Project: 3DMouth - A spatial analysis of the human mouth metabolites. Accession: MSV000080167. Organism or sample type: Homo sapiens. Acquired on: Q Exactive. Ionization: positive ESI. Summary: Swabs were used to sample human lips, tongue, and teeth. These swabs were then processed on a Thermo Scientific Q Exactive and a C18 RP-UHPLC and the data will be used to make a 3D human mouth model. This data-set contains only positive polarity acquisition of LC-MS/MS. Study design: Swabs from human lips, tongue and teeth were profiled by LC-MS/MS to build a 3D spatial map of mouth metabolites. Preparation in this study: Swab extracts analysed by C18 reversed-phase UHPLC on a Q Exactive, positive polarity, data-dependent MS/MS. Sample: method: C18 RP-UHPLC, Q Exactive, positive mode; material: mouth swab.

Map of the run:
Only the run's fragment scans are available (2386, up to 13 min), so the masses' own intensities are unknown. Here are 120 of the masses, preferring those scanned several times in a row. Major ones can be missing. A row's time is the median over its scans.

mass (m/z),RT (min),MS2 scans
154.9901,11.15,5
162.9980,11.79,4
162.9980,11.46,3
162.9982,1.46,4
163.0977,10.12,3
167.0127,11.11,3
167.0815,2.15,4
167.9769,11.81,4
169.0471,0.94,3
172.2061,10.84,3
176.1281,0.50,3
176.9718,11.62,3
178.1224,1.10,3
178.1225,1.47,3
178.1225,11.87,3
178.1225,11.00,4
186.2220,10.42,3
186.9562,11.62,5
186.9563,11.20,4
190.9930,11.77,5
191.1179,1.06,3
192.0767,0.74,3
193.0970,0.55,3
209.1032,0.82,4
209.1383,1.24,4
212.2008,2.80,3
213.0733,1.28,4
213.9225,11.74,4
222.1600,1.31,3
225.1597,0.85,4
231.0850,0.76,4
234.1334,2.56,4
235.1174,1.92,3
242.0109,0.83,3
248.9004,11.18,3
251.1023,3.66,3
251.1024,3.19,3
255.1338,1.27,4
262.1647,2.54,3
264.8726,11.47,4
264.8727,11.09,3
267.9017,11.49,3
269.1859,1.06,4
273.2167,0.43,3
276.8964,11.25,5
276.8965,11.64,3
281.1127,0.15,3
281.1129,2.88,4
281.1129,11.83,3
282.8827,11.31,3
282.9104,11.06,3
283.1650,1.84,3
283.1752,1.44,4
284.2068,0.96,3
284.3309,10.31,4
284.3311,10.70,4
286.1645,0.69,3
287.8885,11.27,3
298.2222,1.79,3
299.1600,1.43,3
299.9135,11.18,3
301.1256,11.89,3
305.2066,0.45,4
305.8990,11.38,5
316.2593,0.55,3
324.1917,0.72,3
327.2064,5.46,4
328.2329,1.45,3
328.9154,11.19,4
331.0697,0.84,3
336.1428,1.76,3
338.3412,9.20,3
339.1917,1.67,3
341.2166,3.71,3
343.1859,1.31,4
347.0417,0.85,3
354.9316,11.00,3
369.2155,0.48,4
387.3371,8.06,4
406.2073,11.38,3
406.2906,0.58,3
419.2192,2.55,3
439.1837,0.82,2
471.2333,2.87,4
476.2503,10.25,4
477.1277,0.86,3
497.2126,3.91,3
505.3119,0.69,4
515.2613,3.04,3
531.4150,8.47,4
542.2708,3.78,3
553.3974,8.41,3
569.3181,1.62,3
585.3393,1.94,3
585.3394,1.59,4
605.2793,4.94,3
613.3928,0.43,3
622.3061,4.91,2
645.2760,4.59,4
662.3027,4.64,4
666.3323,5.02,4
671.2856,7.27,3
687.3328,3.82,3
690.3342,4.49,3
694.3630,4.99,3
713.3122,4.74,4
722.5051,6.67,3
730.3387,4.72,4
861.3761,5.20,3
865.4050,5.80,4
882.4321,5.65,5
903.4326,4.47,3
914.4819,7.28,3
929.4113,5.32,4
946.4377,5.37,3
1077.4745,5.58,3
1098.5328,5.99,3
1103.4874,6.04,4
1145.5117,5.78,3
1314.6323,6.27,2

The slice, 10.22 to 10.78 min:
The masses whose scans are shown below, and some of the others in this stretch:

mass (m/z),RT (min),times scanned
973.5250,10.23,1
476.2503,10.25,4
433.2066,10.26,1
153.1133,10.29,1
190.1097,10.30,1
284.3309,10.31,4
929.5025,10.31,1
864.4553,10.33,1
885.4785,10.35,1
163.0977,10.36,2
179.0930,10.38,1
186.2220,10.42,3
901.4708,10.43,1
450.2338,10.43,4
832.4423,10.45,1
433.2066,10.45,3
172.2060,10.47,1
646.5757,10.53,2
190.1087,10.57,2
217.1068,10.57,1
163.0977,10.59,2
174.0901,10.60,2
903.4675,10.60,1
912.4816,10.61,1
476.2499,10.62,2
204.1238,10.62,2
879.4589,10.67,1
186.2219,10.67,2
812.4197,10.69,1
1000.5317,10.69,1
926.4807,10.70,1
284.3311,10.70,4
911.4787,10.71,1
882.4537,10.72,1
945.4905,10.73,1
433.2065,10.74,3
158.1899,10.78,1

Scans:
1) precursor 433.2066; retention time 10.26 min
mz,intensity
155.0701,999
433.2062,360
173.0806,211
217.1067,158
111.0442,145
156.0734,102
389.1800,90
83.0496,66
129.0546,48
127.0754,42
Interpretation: Tentatively 1,4,7,14,17,20-hexaoxacyclohexacosane-8,13,21,26-tetrone, O=C1CCCCC(=O)OCCOCCOC(=O)CCCCC(=O)OCCOCCO1 (C20H32O10, [M+H]+). Class: Carboxylic acids and derivatives.
Ranked candidates for C20H32O10 [M+H]+: 1,4,7,14,17,20-hexaoxacyclohexacosane-8,13,21,26-tetrone, O=C1CCCCC(=O)OCCOCCOC(=O)CCCCC(=O)OCCOCCO1 0.67; something else 0.33
Assigned peaks: 83.0496 = C5H7O+; 111.0442 = C6H7O2+; 127.0754 = C7H11O2+; 129.0546 = C6H9O3+; 173.0806 = C8H13O4+; 217.1067 = C10H17O5+; 389.1800 = C18H29O9+; 433.2062 = C20H33O10+ precursor

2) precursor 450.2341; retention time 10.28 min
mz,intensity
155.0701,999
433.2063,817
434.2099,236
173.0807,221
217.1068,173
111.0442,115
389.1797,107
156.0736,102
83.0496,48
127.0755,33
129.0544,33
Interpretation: Likely 1,4,7,14,17,20-hexaoxacyclohexacosane-8,13,21,26-tetrone, O=C1CCCCC(=O)OCCOCCOC(=O)CCCCC(=O)OCCOCCO1 (C20H32O10, [M+NH4]+). Class: Carboxylic acids and derivatives.
Ranked candidates for C20H32O10 [M+NH4]+: 1,4,7,14,17,20-hexaoxacyclohexacosane-8,13,21,26-tetrone, O=C1CCCCC(=O)OCCOCCOC(=O)CCCCC(=O)OCCOCCO1 0.74; something else 0.26
Assigned peaks: 83.0496 = C5H7O+; 111.0442 = C6H7O2+; 173.0807 = C8H13O4+; 217.1068 = C10H17O5+; 389.1797 = C18H29O9+; 433.2063 = C20H33O10+

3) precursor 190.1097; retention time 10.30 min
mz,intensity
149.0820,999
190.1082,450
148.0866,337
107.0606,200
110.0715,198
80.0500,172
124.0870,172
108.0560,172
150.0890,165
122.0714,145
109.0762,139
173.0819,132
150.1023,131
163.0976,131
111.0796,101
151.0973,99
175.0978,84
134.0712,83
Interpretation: Best ion formula, uncertain: C9H12N5+.
Assigned peaks: 80.0500 = C5H6N+; 107.0606 = C6H7N2+; 108.0560 = C5H6N3+; 109.0762 = C6H9N2+; 110.0715 = C5H8N3+; 122.0714 = C6H8N3+; 124.0870 = C6H10N3+; 134.0712 = C7H8N3+; 148.0866 = C8H10N3+; 149.0820 = C7H9N4+; 150.1023 = C8H12N3+; 151.0973 = C7H11N4+; 163.0976 = C8H11N4+; 173.0819 = C9H9N4+; 190.1082 = C9H12N5+ precursor

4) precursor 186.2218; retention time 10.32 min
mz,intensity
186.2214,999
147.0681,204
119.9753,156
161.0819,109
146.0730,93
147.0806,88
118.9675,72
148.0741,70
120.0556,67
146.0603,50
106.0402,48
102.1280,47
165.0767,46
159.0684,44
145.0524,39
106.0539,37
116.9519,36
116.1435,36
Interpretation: Best ion formula, uncertain: C12H28N+. Possibly formed in the source.

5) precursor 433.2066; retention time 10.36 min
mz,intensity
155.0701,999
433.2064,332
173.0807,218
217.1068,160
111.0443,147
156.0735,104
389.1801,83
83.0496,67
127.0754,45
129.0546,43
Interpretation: Tentatively 1,4,7,14,17,20-hexaoxacyclohexacosane-8,13,21,26-tetrone, O=C1CCCCC(=O)OCCOCCOC(=O)CCCCC(=O)OCCOCCO1 (C20H32O10, [M+H]+). Class: Carboxylic acids and derivatives.
Ranked candidates for C20H32O10 [M+H]+: 1,4,7,14,17,20-hexaoxacyclohexacosane-8,13,21,26-tetrone, O=C1CCCCC(=O)OCCOCCOC(=O)CCCCC(=O)OCCOCCO1 0.67; something else 0.33
Assigned peaks: 83.0496 = C5H7O+; 111.0443 = C6H7O2+; 127.0754 = C7H11O2+; 129.0546 = C6H9O3+; 173.0807 = C8H13O4+; 217.1068 = C10H17O5+; 389.1801 = C18H29O9+; 433.2064 = C20H33O10+ precursor

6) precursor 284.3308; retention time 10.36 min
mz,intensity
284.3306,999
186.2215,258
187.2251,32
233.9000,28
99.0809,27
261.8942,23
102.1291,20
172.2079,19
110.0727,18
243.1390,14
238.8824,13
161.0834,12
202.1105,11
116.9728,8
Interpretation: Best ion formula, uncertain: C19H42N+. This scan alone may not settle the call.
Assigned peaks: 102.1291 = C6H16N+; 172.2079 = C11H26N+; 186.2215 = C12H28N+; 284.3306 = C19H42N+ precursor

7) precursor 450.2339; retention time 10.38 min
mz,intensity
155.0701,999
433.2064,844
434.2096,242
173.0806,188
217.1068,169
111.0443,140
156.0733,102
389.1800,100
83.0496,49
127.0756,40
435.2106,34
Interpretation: Likely 1,4,7,14,17,20-hexaoxacyclohexacosane-8,13,21,26-tetrone, O=C1CCCCC(=O)OCCOCCOC(=O)CCCCC(=O)OCCOCCO1 (C20H32O10, [M+NH4]+). Class: Carboxylic acids and derivatives.
Ranked candidates for C20H32O10 [M+NH4]+: 1,4,7,14,17,20-hexaoxacyclohexacosane-8,13,21,26-tetrone, O=C1CCCCC(=O)OCCOCCOC(=O)CCCCC(=O)OCCOCCO1 0.74; something else 0.26
Assigned peaks: 83.0496 = C5H7O+; 111.0443 = C6H7O2+; 173.0806 = C8H13O4+; 217.1068 = C10H17O5+; 389.1800 = C18H29O9+; 433.2064 = C20H33O10+

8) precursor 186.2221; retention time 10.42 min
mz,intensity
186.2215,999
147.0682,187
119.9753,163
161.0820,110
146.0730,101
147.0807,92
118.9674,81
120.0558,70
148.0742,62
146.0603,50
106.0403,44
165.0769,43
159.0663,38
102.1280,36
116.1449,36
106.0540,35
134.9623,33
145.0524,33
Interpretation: Best ion formula, uncertain: C12H28N+. Possibly formed in the source.

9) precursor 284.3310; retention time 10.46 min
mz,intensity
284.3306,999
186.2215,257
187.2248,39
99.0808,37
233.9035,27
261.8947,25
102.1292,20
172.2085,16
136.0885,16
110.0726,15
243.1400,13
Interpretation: Best ion formula, uncertain: C19H42N+. This scan alone may not settle the call.
Assigned peaks: 102.1292 = C6H16N+; 172.2085 = C11H26N+; 186.2215 = C12H28N+; 284.3306 = C19H42N+ precursor

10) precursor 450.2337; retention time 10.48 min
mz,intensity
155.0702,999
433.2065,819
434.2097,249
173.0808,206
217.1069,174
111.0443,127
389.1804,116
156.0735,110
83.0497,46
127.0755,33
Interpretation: Likely 1,4,7,14,17,20-hexaoxacyclohexacosane-8,13,21,26-tetrone, O=C1CCCCC(=O)OCCOCCOC(=O)CCCCC(=O)OCCOCCO1 (C20H32O10, [M+NH4]+). Class: Carboxylic acids and derivatives.
Ranked candidates for C20H32O10 [M+NH4]+: 1,4,7,14,17,20-hexaoxacyclohexacosane-8,13,21,26-tetrone, O=C1CCCCC(=O)OCCOCCOC(=O)CCCCC(=O)OCCOCCO1 0.74; something else 0.26
Assigned peaks: 83.0497 = C5H7O+; 111.0443 = C6H7O2+; 173.0808 = C8H13O4+; 217.1069 = C10H17O5+; 389.1804 = C18H29O9+; 433.2065 = C20H33O10+

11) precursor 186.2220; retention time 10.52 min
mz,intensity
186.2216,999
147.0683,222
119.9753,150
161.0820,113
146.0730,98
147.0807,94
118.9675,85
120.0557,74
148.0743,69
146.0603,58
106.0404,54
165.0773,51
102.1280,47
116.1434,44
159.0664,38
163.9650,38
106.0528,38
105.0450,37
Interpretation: Best ion formula, uncertain: C12H28N+. Possibly formed in the source.

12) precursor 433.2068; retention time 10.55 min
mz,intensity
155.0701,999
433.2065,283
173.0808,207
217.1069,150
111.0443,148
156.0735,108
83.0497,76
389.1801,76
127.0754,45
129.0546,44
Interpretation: Tentatively 1,4,7,14,17,20-hexaoxacyclohexacosane-8,13,21,26-tetrone, O=C1CCCCC(=O)OCCOCCOC(=O)CCCCC(=O)OCCOCCO1 (C20H32O10, [M+H]+). Class: Carboxylic acids and derivatives.
Ranked candidates for C20H32O10 [M+H]+: 1,4,7,14,17,20-hexaoxacyclohexacosane-8,13,21,26-tetrone, O=C1CCCCC(=O)OCCOCCOC(=O)CCCCC(=O)OCCOCCO1 0.67; something else 0.33
Assigned peaks: 83.0497 = C5H7O+; 111.0443 = C6H7O2+; 127.0754 = C7H11O2+; 129.0546 = C6H9O3+; 173.0808 = C8H13O4+; 217.1069 = C10H17O5+; 389.1801 = C18H29O9+; 433.2065 = C20H33O10+ precursor

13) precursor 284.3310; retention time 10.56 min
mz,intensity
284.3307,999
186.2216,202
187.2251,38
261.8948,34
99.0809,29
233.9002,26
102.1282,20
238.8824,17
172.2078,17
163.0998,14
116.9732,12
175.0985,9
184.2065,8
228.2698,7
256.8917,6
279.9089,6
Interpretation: Best ion formula, uncertain: C19H42N+. This scan alone may not settle the call.
Assigned peaks: 102.1282 = C6H16N+; 172.2078 = C11H26N+; 186.2216 = C12H28N+; 284.3307 = C19H42N+ precursor

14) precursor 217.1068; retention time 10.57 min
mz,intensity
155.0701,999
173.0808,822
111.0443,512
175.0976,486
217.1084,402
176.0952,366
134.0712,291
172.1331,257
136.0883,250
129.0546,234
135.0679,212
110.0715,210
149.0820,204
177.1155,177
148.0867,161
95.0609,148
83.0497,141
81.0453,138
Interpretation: Best ion formula, uncertain: C9H14N4NaO+.
Assigned peaks: 81.0453 = C4H5N2+; 83.0497 = C5H7O+; 95.0609 = C5H7N2+; 110.0715 = C5H8N3+; 134.0712 = C7H8N3+; 135.0679 = C6H7N4+; 136.0883 = C7H10N3+; 177.1155 = C9H13N4+; 217.1084 = C9H14N4NaO+ precursor

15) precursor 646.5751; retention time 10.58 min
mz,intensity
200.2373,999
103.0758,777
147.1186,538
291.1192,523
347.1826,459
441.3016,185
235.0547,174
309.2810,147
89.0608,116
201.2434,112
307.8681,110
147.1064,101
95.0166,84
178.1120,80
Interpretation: Best ion formula, uncertain: C41H76NO4+. This scan alone may not settle the call.
Assigned peaks: 103.0758 = C5H11O2+; 147.1186 = C11H15+; 200.2373 = C13H30N+; 309.2810 = C20H37O2+

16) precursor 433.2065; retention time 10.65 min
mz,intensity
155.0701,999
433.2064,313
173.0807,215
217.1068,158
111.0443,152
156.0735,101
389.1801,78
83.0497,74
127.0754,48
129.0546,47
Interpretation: Tentatively 1,4,7,14,17,20-hexaoxacyclohexacosane-8,13,21,26-tetrone, O=C1CCCCC(=O)OCCOCCOC(=O)CCCCC(=O)OCCOCCO1 (C20H32O10, [M+H]+). Class: Carboxylic acids and derivatives.
Ranked candidates for C20H32O10 [M+H]+: 1,4,7,14,17,20-hexaoxacyclohexacosane-8,13,21,26-tetrone, O=C1CCCCC(=O)OCCOCCOC(=O)CCCCC(=O)OCCOCCO1 0.67; something else 0.33
Assigned peaks: 83.0497 = C5H7O+; 111.0443 = C6H7O2+; 127.0754 = C7H11O2+; 129.0546 = C6H9O3+; 173.0807 = C8H13O4+; 217.1068 = C10H17O5+; 389.1801 = C18H29O9+; 433.2064 = C20H33O10+ precursor

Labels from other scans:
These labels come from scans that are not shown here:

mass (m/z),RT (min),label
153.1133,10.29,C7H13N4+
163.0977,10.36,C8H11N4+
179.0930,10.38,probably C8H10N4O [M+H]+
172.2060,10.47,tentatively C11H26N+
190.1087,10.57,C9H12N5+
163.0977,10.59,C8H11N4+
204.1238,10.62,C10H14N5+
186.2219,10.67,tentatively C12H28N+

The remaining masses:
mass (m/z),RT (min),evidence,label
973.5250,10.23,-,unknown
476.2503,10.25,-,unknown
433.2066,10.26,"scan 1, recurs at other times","tentatively 1,4,7,14,17,20-hexaoxacyclohexacosane-8,13,21,26-tetrone, C20H32O10 [M+H]+, usually a lab contaminant (perhaps background, or a peak's tail)"
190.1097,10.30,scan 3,tentatively C9H12N5+
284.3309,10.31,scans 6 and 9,tentatively C19H42N+
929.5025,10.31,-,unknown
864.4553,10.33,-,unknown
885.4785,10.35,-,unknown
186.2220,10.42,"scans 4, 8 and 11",tentatively C12H28N+
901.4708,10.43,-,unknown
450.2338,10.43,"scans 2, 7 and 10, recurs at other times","likely 1,4,7,14,17,20-hexaoxacyclohexacosane-8,13,21,26-tetrone, C20H32O10 [M+NH4]+, usually a lab contaminant (perhaps background, or a peak's tail)"
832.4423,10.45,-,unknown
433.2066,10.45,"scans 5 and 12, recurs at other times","tentatively 1,4,7,14,17,20-hexaoxacyclohexacosane-8,13,21,26-tetrone, C20H32O10 [M+H]+, usually a lab contaminant (perhaps background, or a peak's tail)"
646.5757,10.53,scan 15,tentatively C41H76NO4+
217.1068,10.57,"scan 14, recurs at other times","tentatively C9H14N4NaO+ (perhaps background, or a peak's tail)"
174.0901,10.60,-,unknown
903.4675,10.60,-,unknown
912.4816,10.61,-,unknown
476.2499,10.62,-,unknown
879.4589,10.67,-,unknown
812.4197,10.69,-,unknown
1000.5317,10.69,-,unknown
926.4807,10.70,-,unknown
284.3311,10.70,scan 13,tentatively C19H42N+
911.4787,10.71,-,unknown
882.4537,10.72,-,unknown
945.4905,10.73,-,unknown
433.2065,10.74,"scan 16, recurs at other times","tentatively 1,4,7,14,17,20-hexaoxacyclohexacosane-8,13,21,26-tetrone, C20H32O10 [M+H]+, usually a lab contaminant (perhaps background, or a peak's tail)"
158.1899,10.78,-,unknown